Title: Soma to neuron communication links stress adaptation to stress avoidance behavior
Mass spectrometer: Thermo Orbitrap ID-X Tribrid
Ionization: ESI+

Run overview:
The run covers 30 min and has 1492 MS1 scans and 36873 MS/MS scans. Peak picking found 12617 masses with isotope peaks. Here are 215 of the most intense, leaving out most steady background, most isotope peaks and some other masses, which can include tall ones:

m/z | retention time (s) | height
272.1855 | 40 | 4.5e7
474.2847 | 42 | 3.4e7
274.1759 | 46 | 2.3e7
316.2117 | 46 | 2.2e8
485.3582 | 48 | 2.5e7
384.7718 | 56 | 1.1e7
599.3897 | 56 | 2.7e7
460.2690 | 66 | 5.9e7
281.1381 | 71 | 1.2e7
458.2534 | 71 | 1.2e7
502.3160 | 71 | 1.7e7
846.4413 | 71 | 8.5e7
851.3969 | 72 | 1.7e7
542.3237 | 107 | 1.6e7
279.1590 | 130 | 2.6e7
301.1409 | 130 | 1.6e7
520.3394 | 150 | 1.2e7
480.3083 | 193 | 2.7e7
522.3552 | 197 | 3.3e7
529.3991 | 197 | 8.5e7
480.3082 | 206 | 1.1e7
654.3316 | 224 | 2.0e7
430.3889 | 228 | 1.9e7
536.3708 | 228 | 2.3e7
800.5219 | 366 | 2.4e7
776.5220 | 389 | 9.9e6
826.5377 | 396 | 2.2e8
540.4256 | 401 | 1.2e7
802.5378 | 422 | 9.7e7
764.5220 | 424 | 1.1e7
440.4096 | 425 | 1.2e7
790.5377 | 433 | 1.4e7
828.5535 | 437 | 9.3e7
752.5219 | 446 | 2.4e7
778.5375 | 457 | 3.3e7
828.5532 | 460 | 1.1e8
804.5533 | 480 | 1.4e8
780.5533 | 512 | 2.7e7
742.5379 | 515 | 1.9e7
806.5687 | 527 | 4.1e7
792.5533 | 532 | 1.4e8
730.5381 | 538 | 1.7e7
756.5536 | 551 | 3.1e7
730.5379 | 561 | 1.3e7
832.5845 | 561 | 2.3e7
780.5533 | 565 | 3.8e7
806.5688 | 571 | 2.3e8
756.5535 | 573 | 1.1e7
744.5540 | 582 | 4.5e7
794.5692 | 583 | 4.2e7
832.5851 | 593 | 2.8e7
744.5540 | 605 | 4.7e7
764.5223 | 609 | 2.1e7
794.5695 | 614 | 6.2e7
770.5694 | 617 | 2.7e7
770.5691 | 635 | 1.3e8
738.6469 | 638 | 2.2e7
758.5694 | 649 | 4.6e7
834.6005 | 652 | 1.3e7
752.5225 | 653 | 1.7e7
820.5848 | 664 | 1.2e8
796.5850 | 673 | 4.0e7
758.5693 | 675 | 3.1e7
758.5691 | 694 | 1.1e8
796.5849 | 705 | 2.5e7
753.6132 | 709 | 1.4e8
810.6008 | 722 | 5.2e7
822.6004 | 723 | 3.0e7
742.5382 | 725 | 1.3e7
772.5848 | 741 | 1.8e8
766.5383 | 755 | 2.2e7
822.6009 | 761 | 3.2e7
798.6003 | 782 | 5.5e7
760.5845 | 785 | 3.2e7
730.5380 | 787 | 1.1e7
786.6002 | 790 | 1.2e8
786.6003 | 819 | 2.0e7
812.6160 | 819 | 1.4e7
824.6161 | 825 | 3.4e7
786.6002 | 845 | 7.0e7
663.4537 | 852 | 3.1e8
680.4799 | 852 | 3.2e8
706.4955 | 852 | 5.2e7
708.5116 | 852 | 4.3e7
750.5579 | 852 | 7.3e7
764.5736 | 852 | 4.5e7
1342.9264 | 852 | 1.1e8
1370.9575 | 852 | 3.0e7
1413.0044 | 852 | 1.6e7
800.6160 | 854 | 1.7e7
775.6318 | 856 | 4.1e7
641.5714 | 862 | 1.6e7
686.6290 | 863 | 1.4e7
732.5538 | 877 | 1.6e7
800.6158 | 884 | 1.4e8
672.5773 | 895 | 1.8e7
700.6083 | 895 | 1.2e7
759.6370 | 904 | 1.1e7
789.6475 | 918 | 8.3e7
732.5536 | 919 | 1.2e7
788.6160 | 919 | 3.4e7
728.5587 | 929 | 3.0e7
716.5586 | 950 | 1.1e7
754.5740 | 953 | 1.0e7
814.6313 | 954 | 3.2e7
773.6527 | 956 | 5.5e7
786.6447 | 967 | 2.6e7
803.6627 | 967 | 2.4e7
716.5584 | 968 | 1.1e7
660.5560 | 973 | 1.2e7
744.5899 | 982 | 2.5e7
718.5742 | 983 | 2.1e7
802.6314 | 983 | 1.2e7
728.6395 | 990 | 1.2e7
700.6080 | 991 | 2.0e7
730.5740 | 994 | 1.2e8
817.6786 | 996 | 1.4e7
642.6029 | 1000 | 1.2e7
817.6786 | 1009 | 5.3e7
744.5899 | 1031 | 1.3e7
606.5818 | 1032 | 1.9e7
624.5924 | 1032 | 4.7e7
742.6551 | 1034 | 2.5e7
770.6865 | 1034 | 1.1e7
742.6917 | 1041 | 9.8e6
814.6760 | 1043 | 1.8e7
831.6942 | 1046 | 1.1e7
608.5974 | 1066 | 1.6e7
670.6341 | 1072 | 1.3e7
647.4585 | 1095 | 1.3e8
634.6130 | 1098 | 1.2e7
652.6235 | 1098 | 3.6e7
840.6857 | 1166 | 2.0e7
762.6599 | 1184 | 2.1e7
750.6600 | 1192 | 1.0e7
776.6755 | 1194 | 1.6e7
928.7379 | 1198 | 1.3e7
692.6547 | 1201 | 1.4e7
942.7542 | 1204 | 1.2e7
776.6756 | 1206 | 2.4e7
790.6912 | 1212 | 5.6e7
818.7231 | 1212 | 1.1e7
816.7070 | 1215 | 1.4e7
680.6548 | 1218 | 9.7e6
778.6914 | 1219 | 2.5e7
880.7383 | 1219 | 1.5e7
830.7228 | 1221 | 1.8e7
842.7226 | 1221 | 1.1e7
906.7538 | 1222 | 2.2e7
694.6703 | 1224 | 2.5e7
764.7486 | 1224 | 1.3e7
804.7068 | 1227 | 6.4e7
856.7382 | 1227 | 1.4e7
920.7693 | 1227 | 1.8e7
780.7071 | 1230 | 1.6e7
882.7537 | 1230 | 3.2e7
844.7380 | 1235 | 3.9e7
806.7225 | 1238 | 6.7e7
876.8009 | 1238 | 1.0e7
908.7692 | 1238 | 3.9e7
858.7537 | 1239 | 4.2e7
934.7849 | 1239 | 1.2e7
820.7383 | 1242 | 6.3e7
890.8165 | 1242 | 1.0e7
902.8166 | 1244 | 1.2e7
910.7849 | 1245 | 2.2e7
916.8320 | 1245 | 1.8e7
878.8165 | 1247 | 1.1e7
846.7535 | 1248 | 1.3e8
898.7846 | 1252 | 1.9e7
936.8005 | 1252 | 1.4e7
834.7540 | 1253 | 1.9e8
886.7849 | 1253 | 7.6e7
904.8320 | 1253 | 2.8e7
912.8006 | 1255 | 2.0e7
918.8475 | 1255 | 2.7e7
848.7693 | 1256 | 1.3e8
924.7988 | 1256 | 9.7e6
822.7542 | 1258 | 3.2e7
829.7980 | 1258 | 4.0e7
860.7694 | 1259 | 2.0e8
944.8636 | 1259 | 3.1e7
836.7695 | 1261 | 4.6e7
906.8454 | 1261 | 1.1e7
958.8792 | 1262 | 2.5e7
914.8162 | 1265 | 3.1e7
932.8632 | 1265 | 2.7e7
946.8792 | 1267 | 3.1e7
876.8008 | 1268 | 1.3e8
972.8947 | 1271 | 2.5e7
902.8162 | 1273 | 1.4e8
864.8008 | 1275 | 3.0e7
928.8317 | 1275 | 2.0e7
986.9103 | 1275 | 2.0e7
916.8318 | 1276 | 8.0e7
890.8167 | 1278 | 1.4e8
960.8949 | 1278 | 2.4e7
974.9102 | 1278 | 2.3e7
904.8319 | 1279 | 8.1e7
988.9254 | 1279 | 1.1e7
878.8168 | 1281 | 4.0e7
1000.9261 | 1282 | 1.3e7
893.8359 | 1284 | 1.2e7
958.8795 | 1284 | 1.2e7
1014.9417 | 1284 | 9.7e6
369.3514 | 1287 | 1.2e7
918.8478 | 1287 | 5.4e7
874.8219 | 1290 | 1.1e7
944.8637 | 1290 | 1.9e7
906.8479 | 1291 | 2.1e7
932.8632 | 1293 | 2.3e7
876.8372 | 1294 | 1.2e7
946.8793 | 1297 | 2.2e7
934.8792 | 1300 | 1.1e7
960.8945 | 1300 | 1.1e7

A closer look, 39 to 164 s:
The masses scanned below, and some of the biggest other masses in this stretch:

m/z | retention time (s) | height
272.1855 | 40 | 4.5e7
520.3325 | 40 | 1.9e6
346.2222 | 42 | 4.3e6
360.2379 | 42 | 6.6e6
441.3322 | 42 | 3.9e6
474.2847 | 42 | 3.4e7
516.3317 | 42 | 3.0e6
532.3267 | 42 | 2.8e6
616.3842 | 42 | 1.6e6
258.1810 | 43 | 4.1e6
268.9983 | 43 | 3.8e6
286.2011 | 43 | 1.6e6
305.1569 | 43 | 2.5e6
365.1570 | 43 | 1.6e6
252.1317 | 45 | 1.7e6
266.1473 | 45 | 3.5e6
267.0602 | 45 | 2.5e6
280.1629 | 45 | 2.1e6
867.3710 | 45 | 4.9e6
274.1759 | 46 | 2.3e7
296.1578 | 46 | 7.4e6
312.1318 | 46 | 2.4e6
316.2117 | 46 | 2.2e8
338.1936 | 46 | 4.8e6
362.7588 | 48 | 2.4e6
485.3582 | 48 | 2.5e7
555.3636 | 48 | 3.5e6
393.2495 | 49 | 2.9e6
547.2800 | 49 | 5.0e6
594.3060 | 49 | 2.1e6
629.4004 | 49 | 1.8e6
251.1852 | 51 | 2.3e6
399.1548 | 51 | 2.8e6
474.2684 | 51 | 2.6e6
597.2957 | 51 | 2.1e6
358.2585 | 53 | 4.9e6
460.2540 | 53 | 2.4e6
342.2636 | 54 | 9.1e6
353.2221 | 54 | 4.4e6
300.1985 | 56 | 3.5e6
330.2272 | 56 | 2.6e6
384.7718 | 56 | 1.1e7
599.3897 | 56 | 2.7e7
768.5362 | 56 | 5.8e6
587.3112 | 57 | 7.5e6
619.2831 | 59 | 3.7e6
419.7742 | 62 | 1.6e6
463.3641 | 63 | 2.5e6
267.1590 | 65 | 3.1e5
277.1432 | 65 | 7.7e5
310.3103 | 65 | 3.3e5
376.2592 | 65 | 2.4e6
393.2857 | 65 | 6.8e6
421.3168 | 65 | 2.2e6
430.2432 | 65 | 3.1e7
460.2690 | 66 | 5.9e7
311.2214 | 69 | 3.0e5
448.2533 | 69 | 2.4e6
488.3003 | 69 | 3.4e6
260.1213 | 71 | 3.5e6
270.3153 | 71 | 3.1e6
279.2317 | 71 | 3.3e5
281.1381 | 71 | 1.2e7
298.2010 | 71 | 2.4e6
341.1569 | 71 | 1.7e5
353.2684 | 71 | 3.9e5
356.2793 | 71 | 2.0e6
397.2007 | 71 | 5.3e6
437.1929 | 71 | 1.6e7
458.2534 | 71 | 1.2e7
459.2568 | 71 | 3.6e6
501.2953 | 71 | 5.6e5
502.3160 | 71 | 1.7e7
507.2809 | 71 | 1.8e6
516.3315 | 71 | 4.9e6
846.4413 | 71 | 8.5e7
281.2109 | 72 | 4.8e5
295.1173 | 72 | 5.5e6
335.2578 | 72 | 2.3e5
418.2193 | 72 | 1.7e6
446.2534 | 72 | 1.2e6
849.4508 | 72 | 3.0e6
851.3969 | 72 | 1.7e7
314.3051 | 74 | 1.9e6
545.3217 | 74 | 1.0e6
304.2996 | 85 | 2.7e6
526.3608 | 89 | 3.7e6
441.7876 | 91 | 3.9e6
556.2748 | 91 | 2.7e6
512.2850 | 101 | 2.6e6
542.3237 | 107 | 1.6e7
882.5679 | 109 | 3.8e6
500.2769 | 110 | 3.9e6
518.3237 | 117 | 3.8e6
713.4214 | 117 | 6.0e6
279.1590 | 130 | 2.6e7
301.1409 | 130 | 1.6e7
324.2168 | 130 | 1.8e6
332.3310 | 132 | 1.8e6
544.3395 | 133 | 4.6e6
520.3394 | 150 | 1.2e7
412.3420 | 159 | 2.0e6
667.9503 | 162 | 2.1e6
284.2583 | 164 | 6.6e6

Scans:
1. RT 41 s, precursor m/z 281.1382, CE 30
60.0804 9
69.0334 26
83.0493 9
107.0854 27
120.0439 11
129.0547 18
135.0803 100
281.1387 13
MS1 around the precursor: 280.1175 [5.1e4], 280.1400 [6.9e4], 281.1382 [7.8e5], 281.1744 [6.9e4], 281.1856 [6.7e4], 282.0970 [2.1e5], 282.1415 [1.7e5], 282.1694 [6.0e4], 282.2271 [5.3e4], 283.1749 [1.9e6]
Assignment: Composition C15H21O5+; not identified further. Estimated probability 1.00.
Chance of each structure for C15H22O6 [M+H-H2O]+:
  Cc1ccc(C2OC(CO)C(O)C(C(O)CO)O2)cc1C 0.27
  Cc1ccc(C2OCC(O)C(C(O)C(O)CO)O2)cc1C 0.09
  Cc1ccc(C2OCC(O)C(C(O)C(O)CO)O2)c(C)c1 0.07
  not listed 0.57
Peak assignments:
  281.1387: C15H21O5+ precursor
  135.0803: C9H11O+ (C6H10O4 lost)
  129.0547: C6H9O3+ (C9H12O2 lost)
  107.0854: C8H11+ (C7H10O5 lost)
  83.0493: C5H7O+ (C10H14O4 lost)
  69.0334: C4H5O+

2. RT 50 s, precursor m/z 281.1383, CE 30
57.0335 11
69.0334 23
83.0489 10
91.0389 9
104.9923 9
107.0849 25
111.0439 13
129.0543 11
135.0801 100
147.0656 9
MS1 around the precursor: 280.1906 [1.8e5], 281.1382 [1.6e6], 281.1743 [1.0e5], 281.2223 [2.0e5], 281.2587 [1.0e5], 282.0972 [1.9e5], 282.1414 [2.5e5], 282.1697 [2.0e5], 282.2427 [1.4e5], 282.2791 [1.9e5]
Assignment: Composition C15H21O5+; not identified further. Estimated probability 1.00.
Chance of each structure for C15H22O6 [M+H-H2O]+:
  Cc1ccc(C2OC(CO)C(O)C(C(O)CO)O2)cc1C 0.27
  Cc1ccc(C2OCC(O)C(C(O)C(O)CO)O2)cc1C 0.09
  Cc1ccc(C2OCC(O)C(C(O)C(O)CO)O2)c(C)c1 0.07
  not listed 0.57
Peak assignments:
  147.0656: C6H11O4+ (C9H10O lost)
  135.0801: C9H11O+ (C6H10O4 lost)
  129.0543: C6H9O3+ (C9H12O2 lost)
  111.0439: C6H7O2+ (C9H14O3 lost)
  107.0849: C8H11+ (C7H10O5 lost)
  91.0389: C3H7O3+ (C12H14O2 lost)
  83.0489: C5H7O+ (C10H14O4 lost)
  69.0334: C4H5O+
  57.0335: C3H5O+

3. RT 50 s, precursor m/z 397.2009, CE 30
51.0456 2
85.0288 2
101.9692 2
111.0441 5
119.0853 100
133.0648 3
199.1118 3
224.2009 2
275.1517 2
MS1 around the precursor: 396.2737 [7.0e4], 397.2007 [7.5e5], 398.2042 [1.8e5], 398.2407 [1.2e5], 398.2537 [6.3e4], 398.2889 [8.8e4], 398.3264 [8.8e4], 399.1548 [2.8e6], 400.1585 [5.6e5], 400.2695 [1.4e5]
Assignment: Composition C24H29O5+; not identified further. Estimated probability 0.96.
Chance of each structure for C24H30O6 [M+H-H2O]+:
  Dimethyldibenzylidene sorbitol, Cc1ccc(C2OC3COC(c4ccc(C)c(C)c4)OC3C(C(O)CO)O2)cc1C 0.21
  Cc1ccc(C)c(C2OC3COC(c4cc(C)ccc4C)OC3C(C(O)CO)O2)c1 0.07
  not listed 0.72
Peak assignments:
  119.0853: C9H11+
  111.0441: C6H7O2+

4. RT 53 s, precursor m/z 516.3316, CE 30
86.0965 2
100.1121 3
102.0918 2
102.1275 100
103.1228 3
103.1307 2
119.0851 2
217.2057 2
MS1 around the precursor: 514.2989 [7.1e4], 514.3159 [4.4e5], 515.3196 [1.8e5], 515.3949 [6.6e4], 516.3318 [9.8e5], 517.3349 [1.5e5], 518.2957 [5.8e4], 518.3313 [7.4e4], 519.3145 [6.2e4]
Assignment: Small ions: 102.1275 C6H16N+. Formula candidates: C30H46NO6+, score 0.82. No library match.

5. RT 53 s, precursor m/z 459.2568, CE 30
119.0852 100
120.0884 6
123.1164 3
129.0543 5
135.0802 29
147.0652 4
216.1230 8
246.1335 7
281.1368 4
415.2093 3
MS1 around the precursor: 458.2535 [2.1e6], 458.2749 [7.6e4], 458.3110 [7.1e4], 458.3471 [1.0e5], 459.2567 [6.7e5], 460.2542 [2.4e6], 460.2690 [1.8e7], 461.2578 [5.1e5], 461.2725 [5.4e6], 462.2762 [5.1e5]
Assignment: Small ions: 135.0802 C9H11O+, 119.0852 C9H11+. Formula: undetermined. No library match.

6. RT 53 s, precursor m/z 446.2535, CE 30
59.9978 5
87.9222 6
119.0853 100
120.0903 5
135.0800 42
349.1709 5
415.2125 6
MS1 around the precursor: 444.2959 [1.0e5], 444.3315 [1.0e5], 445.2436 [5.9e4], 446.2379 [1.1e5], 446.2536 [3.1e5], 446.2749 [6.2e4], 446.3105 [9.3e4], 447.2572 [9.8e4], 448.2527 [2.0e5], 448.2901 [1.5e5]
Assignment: Likely formula C25H32O6 ([M+NH4]+, ion C25H36NO6+). Estimated probability 0.87.
Chance of each structure for C25H32O6 [M+NH4]+:
  Cc1ccc(C2OC(C(O)CO)C3OC(c4ccc(C)c(C)c4)OC(C)C3O2)cc1C 0.13
  Cc1ccc(C2OC3COC(c4ccc(C(C)C)cc4)OC3C(C(O)CO)O2)cc1C 0.09
  Cc1ccc(C2OCC3OC(c4ccc(C(C)C)cc4)OC(C(O)CO)C3O2)cc1C 0.05
  not listed 0.73
Peak assignments:
  135.0800: C9H11O+
  119.0853: C9H11+

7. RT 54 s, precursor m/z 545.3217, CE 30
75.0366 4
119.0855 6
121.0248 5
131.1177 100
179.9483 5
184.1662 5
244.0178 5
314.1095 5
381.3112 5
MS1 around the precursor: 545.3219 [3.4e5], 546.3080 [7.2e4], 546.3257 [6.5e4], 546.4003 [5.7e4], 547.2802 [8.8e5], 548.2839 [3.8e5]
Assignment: Small ions: 131.1177 C6H15N2O+, 119.0855 C9H11+. Formula candidates: C30H45N2O7+, score 0.26. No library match.

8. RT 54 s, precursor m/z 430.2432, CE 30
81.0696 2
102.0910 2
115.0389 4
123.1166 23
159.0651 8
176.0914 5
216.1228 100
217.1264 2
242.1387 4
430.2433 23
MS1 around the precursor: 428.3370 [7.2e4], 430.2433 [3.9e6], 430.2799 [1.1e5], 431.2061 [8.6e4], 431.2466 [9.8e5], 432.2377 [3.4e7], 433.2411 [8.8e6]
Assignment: Composition C21H36NO8+; not identified further. Estimated probability 0.99. Class: Carboxylic acids and derivatives.
Peak assignments:
  430.2433: C21H36NO8+ precursor
  242.1387: C12H20NO4+ (C9H16O4 lost)
  216.1228: C10H18NO4+
  176.0914: C7H14NO4+
  159.0651: C7H11O4+
  123.1166: C9H15+
  115.0389: C5H7O3+

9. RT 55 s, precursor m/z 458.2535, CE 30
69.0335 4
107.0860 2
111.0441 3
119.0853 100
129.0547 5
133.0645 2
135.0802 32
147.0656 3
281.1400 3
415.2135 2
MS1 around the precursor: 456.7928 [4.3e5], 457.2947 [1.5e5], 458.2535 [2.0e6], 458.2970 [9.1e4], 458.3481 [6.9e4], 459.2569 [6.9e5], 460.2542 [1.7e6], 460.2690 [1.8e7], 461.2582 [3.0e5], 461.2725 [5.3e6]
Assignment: Formula candidates: C26H36NO6+, score 0.86. Under C26H36NO6+: assigned product ions: 135.0802 C9H11O+, 129.0547 C6H9O3+, 119.0853 C9H11+. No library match.

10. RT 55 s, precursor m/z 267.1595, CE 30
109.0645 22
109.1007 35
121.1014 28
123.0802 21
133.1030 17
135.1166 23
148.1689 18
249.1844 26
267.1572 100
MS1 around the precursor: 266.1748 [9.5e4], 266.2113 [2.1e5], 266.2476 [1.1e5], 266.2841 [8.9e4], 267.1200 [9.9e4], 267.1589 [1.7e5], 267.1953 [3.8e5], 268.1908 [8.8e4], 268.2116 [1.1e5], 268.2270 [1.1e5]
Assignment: Composition C15H23O4+; not identified further. A better scan would help confirm this. Estimated probability 0.96. The spectrum may be mixed.
Peak assignments:
  267.1572: C15H23O4+ precursor
  135.1166: C10H15+ (C5H8O4 lost)
  123.0802: C8H11O+ (C7H12O3 lost)
  121.1014: C9H13+ (C6H10O4 lost)
  109.1007: C8H13+ (C7H10O4 lost)
  109.0645: C7H9O+ (C8H14O3 lost)

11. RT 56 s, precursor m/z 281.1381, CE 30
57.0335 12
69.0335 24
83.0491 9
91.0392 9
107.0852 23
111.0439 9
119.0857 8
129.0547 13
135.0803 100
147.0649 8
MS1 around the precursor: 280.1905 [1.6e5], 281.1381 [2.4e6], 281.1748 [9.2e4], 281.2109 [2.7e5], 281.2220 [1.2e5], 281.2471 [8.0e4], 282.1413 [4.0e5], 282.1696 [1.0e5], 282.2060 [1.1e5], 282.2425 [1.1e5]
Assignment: Composition C15H21O5+; not identified further. Estimated probability 1.00.
Chance of each structure for C15H22O6 [M+H-H2O]+:
  Cc1ccc(C2OC(CO)C(O)C(C(O)CO)O2)cc1C 0.27
  Cc1ccc(C2OCC(O)C(C(O)C(O)CO)O2)cc1C 0.09
  Cc1ccc(C2OCC(O)C(C(O)C(O)CO)O2)c(C)c1 0.07
  not listed 0.57
Peak assignments:
  147.0649: C6H11O4+ (C9H10O lost)
  135.0803: C9H11O+ (C6H10O4 lost)
  129.0547: C6H9O3+ (C9H12O2 lost)
  119.0857: C9H11+ (C6H10O5 lost)
  111.0439: C6H7O2+ (C9H14O3 lost)
  107.0852: C8H11+ (C7H10O5 lost)
  91.0392: C3H7O3+ (C12H14O2 lost)
  83.0491: C5H7O+ (C10H14O4 lost)
  69.0335: C4H5O+
  57.0335: C3H5O+

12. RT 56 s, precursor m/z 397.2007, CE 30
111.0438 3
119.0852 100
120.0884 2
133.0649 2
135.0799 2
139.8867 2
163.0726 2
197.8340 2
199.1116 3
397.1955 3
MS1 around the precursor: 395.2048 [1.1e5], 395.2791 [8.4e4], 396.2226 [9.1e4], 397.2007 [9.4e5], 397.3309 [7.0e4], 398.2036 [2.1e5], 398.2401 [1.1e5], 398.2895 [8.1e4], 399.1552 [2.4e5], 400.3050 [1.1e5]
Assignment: Composition C24H29O5+; not identified further. Estimated probability 0.96.
Peak assignments:
  397.1955: C24H29O5+ precursor
  119.0852: C9H11+

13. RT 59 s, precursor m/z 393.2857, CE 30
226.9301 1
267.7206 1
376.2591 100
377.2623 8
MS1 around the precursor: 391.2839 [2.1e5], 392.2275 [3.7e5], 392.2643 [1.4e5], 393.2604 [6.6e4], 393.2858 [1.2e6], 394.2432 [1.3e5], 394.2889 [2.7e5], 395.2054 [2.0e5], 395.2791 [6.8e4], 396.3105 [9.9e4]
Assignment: Composition C21H37N4O3+; not identified further. Estimated probability 0.93.
Peak assignments:
  376.2591: C21H34N3O3+ (NH3 lost)

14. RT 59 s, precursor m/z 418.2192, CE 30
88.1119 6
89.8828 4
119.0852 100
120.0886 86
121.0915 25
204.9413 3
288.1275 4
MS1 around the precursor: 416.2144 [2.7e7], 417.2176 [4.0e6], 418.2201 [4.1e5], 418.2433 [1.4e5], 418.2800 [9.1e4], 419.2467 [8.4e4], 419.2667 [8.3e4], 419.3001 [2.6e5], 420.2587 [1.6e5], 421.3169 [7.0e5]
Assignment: Small ions: 119.0852 C9H11+, 88.1119 C5H14N+. Formula: undetermined. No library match.

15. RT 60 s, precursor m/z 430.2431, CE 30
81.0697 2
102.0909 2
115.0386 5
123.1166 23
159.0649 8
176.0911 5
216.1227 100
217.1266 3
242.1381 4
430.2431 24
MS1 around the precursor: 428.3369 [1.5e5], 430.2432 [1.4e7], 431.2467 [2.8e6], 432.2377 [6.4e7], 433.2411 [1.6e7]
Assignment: Likely COC(=O)CCC(=O)OCCN1C(C)(C)CC(OC(=O)CCC(=O)OC)CC1(C)C (C21H35NO8, [M+H]+). Estimated probability 0.78. Class: Carboxylic acids and derivatives.
Chance of each structure for C21H35NO8 [M+H]+:
  COC(=O)CCC(=O)OCCN1C(C)(C)CC(OC(=O)CCC(=O)OC)CC1(C)C 0.78
  not listed 0.22
Peak assignments:
  430.2431: C21H36NO8+ precursor
  242.1381: C12H20NO4+ (C9H16O4 lost)
  216.1227: C10H18NO4+
  176.0911: C7H14NO4+
  159.0649: C7H11O4+ (piece *CCOC(=O)CCC(=O)OC)
  123.1166: C9H15+
  115.0386: C5H7O3+ (piece *C(=O)CCC(=O)OC)

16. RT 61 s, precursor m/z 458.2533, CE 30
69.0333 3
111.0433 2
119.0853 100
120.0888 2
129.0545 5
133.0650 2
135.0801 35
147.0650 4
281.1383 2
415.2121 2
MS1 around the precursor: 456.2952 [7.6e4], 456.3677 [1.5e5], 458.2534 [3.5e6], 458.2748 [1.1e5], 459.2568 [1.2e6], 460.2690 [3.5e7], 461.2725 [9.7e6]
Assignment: Formula only (level 4): ion C26H36NO6+; adduct uncertain.
Peak assignments:
  135.0801: C9H11O+
  129.0545: C6H9O3+
  119.0853: C9H11+

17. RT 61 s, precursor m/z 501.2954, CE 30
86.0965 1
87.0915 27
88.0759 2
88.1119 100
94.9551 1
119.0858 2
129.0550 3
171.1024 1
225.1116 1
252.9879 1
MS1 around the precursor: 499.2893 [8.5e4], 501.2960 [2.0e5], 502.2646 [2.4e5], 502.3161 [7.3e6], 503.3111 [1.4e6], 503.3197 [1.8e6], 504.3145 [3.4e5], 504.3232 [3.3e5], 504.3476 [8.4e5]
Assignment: Formula candidates: C28H41N2O6+, score 0.56. Under C28H41N2O6+: assigned ions: 88.1119 C5H14N+, 87.0915 C4H11N2+. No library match.

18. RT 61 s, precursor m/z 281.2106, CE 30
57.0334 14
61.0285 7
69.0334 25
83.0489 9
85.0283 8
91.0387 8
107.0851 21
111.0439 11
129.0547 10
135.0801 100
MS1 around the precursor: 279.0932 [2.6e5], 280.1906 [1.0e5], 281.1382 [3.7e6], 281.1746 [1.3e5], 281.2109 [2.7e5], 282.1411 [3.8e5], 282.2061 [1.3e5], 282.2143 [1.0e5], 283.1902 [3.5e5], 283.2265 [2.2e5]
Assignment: Tentative composition C17H29O3+. Estimated probability 0.74. The spectrum may be mixed.
Chance of each structure for C17H28O3 [M+H]+:
  Dihydropanaxacol, CCCCCCCC(O)C(O)CC#CC#CC(O)CC 0.12
  not listed 0.88
Peak assignments:
  135.0801: C9H11O+ (C8H18O2 lost)
  129.0547: C6H9O3+ (C11H20 lost)
  111.0439: C6H7O2+ (C11H22O lost)
  107.0851: C8H11+ (C9H18O3 lost)
  91.0387: C3H7O3+ (C14H22 lost)
  85.0283: C4H5O2+ (C13H24O lost)
  83.0489: C5H7O+ (C12H22O2 lost)
  69.0334: C4H5O+
  61.0285: C2H5O2+
  57.0334: C3H5O+

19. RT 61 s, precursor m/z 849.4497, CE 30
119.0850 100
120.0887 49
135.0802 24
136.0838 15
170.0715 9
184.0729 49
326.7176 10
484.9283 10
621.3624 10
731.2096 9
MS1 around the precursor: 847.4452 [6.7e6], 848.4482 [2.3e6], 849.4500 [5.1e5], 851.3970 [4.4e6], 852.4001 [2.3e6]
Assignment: Small ions: 170.0715 C10H8N3+, 135.0802 C9H11O+, 119.0850 C9H11+. Formula: undetermined. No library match.

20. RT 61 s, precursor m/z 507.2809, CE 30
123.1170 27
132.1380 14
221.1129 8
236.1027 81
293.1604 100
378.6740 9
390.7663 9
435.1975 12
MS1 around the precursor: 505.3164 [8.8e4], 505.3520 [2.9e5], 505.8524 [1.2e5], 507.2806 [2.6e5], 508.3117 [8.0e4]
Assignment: Small ions: 132.1380 C7H18NO+, 123.1170 C9H15+. Formula candidates: C25H39N4O7+, score 0.24. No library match.

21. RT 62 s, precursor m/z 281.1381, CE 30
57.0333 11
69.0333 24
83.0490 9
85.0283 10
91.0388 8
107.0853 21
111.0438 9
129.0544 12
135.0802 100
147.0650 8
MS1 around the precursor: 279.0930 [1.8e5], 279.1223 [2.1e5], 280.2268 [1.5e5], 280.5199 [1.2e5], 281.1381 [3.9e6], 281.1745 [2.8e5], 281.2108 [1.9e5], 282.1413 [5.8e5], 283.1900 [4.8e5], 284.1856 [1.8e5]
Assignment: Composition C15H21O5+; not identified further. Estimated probability 1.00.
Chance of each structure for C15H22O6 [M+H-H2O]+:
  Cc1ccc(C2OC(CO)C(O)C(C(O)CO)O2)cc1C 0.27
  Cc1ccc(C2OCC(O)C(C(O)C(O)CO)O2)cc1C 0.09
  Cc1ccc(C2OCC(O)C(C(O)C(O)CO)O2)c(C)c1 0.07
  not listed 0.57
Peak assignments:
  147.0650: C6H11O4+ (C9H10O lost)
  135.0802: C9H11O+ (C6H10O4 lost)
  129.0544: C6H9O3+ (C9H12O2 lost)
  111.0438: C6H7O2+ (C9H14O3 lost)
  107.0853: C8H11+ (C7H10O5 lost)
  91.0388: C3H7O3+ (C12H14O2 lost)
  85.0283: C4H5O2+ (C11H16O3 lost)
  83.0490: C5H7O+ (C10H14O4 lost)
  69.0333: C4H5O+
  57.0333: C3H5O+

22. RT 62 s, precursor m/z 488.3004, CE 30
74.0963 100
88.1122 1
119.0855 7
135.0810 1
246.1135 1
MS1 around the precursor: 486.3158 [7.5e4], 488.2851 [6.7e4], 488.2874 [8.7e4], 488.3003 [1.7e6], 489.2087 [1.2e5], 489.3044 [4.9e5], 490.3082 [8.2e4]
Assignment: Tentative composition C28H42NO6+. A better scan would help confirm this. Estimated probability 0.79.
Peak assignments:
  119.0855: C9H11+
  74.0963: C4H12N+

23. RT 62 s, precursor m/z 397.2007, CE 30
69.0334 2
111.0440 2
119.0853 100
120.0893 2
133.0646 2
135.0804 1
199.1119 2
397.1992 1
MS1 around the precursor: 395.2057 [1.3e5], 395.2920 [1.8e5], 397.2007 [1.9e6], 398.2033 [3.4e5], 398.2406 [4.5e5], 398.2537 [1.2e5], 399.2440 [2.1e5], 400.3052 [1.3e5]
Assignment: Composition C24H29O5+; not identified further. Estimated probability 0.96.
Peak assignments:
  397.1992: C24H29O5+ precursor
  119.0853: C9H11+

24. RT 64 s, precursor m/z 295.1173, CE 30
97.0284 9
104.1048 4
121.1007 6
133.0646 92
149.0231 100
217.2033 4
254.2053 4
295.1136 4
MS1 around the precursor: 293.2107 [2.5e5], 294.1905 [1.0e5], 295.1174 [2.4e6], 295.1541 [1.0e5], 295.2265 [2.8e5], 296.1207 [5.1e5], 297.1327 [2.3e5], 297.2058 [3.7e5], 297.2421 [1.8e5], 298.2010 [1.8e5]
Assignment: Composition C15H19O6+; not identified further. Estimated probability 0.99.
Peak assignments:
  295.1136: C15H19O6+ precursor
  149.0231: C8H5O3+ (C7H14O3 lost)
  133.0646: C9H9O+ (C6H10O5 lost)
  121.1007: C9H13+ (C6H6O6 lost)
  97.0284: C5H5O2+ (C10H14O4 lost)

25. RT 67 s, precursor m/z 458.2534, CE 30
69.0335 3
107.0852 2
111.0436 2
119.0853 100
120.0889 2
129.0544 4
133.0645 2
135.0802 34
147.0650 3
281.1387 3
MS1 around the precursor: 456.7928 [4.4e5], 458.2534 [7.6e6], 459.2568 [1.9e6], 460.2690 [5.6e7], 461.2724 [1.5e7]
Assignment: Level 4: C26H36NO6+.
Peak assignments:
  135.0802: C9H11O+
  129.0544: C6H9O3+
  119.0853: C9H11+

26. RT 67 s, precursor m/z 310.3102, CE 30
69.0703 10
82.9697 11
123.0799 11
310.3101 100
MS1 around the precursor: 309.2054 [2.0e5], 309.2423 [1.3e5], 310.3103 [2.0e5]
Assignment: Composition C20H40NO+; not identified further. Estimated probability 0.96.
Peak assignments:
  310.3101: C20H40NO+ precursor
  123.0799: C8H11O+
  69.0703: C5H9+

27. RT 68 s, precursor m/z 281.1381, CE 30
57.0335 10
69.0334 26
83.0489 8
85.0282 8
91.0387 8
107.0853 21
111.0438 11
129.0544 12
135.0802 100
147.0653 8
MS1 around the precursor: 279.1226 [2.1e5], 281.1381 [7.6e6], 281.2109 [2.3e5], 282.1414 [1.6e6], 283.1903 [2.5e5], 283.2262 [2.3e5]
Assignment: Composition C15H21O5+; not identified further. Estimated probability 1.00.
Chance of each structure for C15H22O6 [M+H-H2O]+:
  Cc1ccc(C2OC(CO)C(O)C(C(O)CO)O2)cc1C 0.27
  Cc1ccc(C2OCC(O)C(C(O)C(O)CO)O2)cc1C 0.09
  Cc1ccc(C2OCC(O)C(C(O)C(O)CO)O2)c(C)c1 0.07
  not listed 0.57
Peak assignments:
  147.0653: C6H11O4+ (C9H10O lost)
  135.0802: C9H11O+ (C6H10O4 lost)
  129.0544: C6H9O3+ (C9H12O2 lost)
  111.0438: C6H7O2+ (C9H14O3 lost)
  107.0853: C8H11+ (C7H10O5 lost)
  91.0387: C3H7O3+ (C12H14O2 lost)
  85.0282: C4H5O2+ (C11H16O3 lost)
  83.0489: C5H7O+ (C10H14O4 lost)
  69.0334: C4H5O+
  57.0335: C3H5O+

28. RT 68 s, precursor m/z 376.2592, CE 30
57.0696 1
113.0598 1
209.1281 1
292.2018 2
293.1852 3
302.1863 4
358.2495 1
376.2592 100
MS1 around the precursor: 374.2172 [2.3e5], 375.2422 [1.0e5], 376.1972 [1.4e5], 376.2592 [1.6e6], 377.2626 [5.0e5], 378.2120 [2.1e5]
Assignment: Elutes with scan 13, which has this ion among its fragments, so it may be a piece formed before the scan. Without that clue: Composition C21H34N3O3+; not identified further. Estimated probability 0.93. Class: Benzene and substituted derivatives.
Peak assignments:
  376.2592: C21H34N3O3+ precursor
  302.1863: C17H24N3O2+ (C4H10O lost)
  293.1852: C16H25N2O3+ (C5H9N lost)
  292.2018: C16H26N3O2+ (C5H8O lost)
  209.1281: C11H17N2O2+ (C10H17NO lost)
  113.0598: C6H9O2+
  57.0696: C4H9+

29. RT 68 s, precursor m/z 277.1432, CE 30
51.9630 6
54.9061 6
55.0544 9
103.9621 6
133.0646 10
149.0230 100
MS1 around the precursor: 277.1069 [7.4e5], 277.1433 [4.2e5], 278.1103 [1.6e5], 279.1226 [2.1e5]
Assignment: Composition C16H21O4+; not identified further. Estimated probability 0.97.
Peak assignments:
  149.0230: C8H5O3+ (C8H16O lost)
  133.0646: C9H9O+ (C7H12O3 lost)
  55.0544: C4H7+

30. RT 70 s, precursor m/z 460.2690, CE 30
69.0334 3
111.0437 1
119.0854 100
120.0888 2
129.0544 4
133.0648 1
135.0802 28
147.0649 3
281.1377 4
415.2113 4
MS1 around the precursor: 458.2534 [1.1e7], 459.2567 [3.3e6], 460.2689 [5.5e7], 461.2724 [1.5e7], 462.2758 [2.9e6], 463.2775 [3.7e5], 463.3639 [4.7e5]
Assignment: Formula only (level 4): ion C26H38NO6+; adduct uncertain.
Peak assignments:
  135.0802: C9H11O+
  119.0854: C9H11+

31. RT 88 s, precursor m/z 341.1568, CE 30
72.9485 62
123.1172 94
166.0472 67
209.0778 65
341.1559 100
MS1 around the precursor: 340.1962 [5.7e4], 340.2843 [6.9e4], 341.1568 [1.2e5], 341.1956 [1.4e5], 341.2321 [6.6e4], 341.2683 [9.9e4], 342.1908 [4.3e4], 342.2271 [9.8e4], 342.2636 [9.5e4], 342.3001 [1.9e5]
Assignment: Tentative composition C15H26NaO7+. Another ion of the same compound would help confirm this. Estimated probability 0.80. The spectrum may be mixed.
Peak assignments:
  341.1559: C15H26NaO7+ precursor
  209.0778: C9H14NaO4+ (C6H12O3 lost)
  123.1172: C9H15+

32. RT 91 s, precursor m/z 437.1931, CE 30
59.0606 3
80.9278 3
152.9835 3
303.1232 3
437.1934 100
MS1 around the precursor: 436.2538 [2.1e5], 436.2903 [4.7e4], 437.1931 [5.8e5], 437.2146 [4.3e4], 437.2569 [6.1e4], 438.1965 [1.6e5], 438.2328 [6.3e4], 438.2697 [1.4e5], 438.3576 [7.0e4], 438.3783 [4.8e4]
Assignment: Tentative composition C24H30NaO6+. A better scan would help confirm this.

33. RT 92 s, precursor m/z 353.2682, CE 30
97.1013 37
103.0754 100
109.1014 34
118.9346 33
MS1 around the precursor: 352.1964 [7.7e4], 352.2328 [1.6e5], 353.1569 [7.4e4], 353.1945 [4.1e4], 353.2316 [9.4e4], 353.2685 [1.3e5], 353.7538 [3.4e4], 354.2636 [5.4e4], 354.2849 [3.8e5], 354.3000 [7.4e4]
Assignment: Tentative composition C21H37O4+. A better scan would help confirm this. Estimated probability 0.83. The spectrum may be mixed.
Peak assignments:
  109.1014: C8H13+
  103.0754: C5H11O2+
  97.1013: C7H13+

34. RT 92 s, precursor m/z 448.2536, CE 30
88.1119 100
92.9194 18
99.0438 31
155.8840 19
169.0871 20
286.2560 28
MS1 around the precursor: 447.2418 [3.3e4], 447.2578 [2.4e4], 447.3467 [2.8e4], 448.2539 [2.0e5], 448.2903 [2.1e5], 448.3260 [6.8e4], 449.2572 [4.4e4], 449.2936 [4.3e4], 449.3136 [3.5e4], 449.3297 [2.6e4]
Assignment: Tentative composition C21H38NO9+. Another ion of the same compound would help confirm this. Estimated probability 0.71. The spectrum may be mixed.
Peak assignments:
  99.0438: C5H7O2+
  88.1119: C5H14N+

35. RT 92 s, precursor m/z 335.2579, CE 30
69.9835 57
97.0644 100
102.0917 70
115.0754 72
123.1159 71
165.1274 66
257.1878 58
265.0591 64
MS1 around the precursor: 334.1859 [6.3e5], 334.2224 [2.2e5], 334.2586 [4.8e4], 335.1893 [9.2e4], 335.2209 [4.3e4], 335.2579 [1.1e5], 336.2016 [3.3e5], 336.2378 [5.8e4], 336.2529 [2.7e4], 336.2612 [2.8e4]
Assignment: Tentative composition C21H35O3+. Estimated probability 0.87. The spectrum may be mixed.
Chance of each structure for C21H36O4 [M+H-H2O]+:
  CCC=CC(CC)CC(C)=CC1(CC)CC(CC)C(CC(=O)O)OO1 0.11
  not listed 0.89
Peak assignments:
  165.1274: C11H17O+ (C10H18O2 lost)
  123.1159: C9H15+
  115.0754: C6H11O2+
  97.0644: C6H9O+

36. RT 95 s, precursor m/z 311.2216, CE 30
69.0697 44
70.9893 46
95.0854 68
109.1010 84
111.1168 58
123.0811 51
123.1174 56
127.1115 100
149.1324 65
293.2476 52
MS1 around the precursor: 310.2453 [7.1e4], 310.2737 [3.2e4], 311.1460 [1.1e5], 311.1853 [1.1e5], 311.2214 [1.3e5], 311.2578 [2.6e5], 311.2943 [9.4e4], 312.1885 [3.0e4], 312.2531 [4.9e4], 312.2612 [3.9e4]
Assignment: Tentative composition C18H31O4+. Estimated probability 0.52. The spectrum may be mixed.
Chance of each structure for C18H30O4 [M+H]+:
  CC1=CCC2C(C)(C)CCCC2(C)C1C(=O)OCC(O)CO 0.13
  not listed 0.87
Peak assignments:
  149.1324: C11H17+ (C7H14O4 lost)
  127.1115: C8H15O+ (C10H16O3 lost)
  123.1174: C9H15+ (C9H16O4 lost)
  123.0811: C8H11O+ (C10H20O3 lost)
  111.1168: C8H15+
  109.1010: C8H13+
  95.0854: C7H11+
  69.0697: C5H9+

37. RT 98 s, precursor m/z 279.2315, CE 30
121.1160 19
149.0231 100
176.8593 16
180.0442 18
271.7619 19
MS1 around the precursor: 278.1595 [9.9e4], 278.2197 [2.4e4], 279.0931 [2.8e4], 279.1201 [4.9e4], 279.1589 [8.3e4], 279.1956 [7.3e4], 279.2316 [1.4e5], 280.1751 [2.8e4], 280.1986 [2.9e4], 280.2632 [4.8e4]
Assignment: Tentative composition C18H31O2+. Some main peaks are unassigned, so the spectrum may be mixed. The spectrum may be mixed.

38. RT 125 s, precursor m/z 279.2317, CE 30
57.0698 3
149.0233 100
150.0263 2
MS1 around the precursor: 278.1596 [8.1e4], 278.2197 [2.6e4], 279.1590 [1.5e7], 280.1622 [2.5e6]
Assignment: Composition C18H31O2+; not identified further. Another ion of the same compound would help confirm this. Some main peaks are unassigned, so the spectrum may be mixed. The spectrum may be mixed.

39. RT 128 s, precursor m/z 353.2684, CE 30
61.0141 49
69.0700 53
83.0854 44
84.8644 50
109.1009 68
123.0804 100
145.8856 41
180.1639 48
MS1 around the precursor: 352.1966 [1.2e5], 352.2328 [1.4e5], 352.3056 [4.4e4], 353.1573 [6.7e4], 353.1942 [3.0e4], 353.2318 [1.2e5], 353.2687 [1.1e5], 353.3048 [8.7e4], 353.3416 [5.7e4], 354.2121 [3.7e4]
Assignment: Tentative composition C21H37O4+. Estimated probability 0.73. The spectrum may be mixed.
Peak assignments:
  123.0804: C8H11O+
  109.1009: C8H13+
  83.0854: C6H11+
  69.0700: C5H9+

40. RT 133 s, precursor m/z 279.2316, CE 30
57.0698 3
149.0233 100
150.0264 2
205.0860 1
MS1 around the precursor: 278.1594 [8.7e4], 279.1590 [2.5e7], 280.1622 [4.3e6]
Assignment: Composition C18H31O2+; not identified further. A better scan would help confirm this. Some main peaks are unassigned, so the spectrum may be mixed. The spectrum may be mixed.

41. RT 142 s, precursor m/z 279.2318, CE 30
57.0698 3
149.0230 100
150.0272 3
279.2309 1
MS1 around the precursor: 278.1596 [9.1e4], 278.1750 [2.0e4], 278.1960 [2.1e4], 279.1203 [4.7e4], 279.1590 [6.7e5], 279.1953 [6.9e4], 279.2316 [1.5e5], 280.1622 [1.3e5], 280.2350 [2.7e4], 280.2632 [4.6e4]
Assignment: Composition C18H31O2+; not identified further. A better scan would help confirm this. Some main peaks are unassigned, so the spectrum may be mixed. The spectrum may be mixed.

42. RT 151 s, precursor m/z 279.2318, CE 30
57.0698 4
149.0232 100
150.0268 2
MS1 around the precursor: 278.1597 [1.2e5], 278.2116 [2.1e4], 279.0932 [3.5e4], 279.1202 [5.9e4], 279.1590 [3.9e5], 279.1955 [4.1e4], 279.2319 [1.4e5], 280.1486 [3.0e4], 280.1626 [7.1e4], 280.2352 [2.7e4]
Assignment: Composition C18H31O2+; not identified further. A better scan would help confirm this. Some main peaks are unassigned, so the spectrum may be mixed. The spectrum may be mixed.

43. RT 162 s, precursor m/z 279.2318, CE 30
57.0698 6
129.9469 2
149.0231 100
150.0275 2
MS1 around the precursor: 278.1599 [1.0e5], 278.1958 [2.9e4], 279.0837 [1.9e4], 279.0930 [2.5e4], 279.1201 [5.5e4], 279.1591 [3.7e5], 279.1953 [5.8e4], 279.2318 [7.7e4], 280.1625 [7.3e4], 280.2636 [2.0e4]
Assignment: Composition C18H31O2+; not identified further. A better scan would help confirm this. Some main peaks are unassigned, so the spectrum may be mixed. The spectrum may be mixed.

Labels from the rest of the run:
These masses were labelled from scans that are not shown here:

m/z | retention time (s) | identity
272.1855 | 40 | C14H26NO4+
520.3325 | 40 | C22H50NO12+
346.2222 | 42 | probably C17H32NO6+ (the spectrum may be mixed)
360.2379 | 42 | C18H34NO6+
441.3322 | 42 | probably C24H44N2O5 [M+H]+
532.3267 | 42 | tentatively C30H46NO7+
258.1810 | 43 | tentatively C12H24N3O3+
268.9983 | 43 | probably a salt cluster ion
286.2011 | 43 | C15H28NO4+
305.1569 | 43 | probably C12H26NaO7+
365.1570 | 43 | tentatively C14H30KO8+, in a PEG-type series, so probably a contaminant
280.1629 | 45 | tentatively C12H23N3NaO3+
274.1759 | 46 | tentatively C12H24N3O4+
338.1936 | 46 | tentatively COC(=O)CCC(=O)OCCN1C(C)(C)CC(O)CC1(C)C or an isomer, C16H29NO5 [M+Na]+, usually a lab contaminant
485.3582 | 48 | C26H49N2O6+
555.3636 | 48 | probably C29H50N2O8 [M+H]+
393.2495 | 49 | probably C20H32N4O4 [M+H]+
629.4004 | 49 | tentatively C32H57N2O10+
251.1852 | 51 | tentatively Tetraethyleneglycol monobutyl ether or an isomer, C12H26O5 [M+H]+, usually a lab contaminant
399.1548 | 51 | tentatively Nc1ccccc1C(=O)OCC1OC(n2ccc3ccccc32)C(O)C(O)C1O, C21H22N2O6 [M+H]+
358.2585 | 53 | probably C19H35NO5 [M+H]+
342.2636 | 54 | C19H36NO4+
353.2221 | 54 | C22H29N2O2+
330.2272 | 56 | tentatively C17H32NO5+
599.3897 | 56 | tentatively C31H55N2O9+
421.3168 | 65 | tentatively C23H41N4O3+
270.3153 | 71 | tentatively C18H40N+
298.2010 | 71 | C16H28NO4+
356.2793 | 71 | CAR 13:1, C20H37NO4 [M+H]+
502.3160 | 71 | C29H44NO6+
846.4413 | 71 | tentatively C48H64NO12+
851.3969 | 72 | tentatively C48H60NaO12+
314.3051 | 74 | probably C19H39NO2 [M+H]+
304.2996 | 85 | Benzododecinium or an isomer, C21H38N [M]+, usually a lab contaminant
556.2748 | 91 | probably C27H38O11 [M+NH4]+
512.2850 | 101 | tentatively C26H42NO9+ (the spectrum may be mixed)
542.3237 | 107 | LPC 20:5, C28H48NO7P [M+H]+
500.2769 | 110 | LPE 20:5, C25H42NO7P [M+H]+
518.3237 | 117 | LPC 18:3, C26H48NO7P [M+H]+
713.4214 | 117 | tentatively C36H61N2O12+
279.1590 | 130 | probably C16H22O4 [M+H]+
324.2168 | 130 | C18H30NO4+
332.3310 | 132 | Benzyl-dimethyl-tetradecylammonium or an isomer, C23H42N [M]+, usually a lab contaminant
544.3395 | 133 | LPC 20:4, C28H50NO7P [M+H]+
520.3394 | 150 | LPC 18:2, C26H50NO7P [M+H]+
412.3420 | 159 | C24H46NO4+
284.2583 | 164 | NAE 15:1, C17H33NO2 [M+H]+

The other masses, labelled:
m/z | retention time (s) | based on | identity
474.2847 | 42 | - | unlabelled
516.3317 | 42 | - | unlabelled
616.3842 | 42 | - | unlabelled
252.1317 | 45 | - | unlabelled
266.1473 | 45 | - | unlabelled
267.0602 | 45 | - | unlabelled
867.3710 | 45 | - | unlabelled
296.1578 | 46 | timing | probably [M+Na]+ of the molecule that gives 274.1759 (tentatively C12H23N3O4)
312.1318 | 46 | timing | probably [M+K]+ of the molecule that gives 274.1759 (tentatively C12H23N3O4)
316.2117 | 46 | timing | probably [M+H]+ of the molecule that gives 338.1936 (tentatively COC(=O)CCC(=O)OCCN1C(C)(C)CC(O)CC1(C)C or an isomer), usually a lab contaminant
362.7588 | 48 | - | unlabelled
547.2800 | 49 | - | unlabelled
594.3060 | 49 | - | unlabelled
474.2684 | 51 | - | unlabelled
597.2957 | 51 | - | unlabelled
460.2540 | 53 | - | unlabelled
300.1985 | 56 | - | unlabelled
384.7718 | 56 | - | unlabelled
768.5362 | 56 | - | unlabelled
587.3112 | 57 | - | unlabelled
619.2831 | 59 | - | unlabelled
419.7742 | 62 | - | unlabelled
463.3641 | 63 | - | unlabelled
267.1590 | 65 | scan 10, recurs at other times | probably C15H23O4+ (the spectrum may be mixed) (perhaps background, or a peak's tail)
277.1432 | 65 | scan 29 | C16H21O4+
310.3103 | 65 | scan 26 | C20H40NO+
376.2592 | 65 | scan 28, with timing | C21H34N3O3+, probably an in-source fragment of the molecule that gives 393.2857 (C21H37N4O3+)
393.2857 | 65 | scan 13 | C21H37N4O3+
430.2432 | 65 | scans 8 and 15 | likely COC(=O)CCC(=O)OCCN1C(C)(C)CC(OC(=O)CCC(=O)OC)CC1(C)C, C21H35NO8 [M+H]+, usually a lab contaminant
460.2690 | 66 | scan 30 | C26H38NO6+
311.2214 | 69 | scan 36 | tentatively C18H31O4+ (the spectrum may be mixed)
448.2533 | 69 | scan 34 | tentatively C21H38NO9+ (the spectrum may be mixed)
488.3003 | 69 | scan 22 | tentatively C28H42NO6+
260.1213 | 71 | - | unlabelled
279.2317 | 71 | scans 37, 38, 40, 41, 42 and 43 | tentatively C18H31O2+ (the spectrum may be mixed)
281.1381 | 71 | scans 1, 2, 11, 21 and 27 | C15H21O5+
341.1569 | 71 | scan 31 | tentatively C15H26NaO7+ (the spectrum may be mixed)
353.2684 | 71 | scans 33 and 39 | tentatively C21H37O4+ (the spectrum may be mixed)
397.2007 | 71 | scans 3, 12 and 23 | C24H29O5+
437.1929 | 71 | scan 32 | tentatively C24H30NaO6+
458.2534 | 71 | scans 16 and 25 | C26H36NO6+
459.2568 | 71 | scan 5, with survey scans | probably an isotope peak of 458.2534
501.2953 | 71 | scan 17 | unlabelled
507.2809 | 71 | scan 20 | unlabelled
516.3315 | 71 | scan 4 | unlabelled
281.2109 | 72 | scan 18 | tentatively C17H29O3+ (the spectrum may be mixed)
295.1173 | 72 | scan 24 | C15H19O6+
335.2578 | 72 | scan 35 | tentatively C21H35O3+ (the spectrum may be mixed)
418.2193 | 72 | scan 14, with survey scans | probably an isotope peak of 415.2112
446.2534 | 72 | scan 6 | probably C25H32O6 [M+NH4]+
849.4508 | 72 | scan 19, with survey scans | probably an isotope peak of 846.4413
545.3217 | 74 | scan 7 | unlabelled
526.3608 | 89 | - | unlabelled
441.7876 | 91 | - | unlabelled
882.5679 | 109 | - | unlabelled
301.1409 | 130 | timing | probably [M+Na]+ of the molecule that gives 279.1590 (C16H22O4)
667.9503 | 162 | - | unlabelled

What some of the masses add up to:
- At 46 s, 2 masses probably come from one molecule, tentatively COC(=O)CCC(=O)OCCN1C(C)(C)CC(O)CC1(C)C or an isomer (C16H29NO5), usually a lab contaminant: 338.1936 [M+Na]+ and 316.2117 [M+H]+.
- At 46 s, 3 masses probably come from one molecule, C12H23N3O4: 274.1759 [M+H]+, 296.1578 [M+Na]+ and 312.1318 [M+K]+.
- At 130 s, 2 masses probably come from one molecule, C16H22O4: 279.1590 [M+H]+ and 301.1409 [M+Na]+.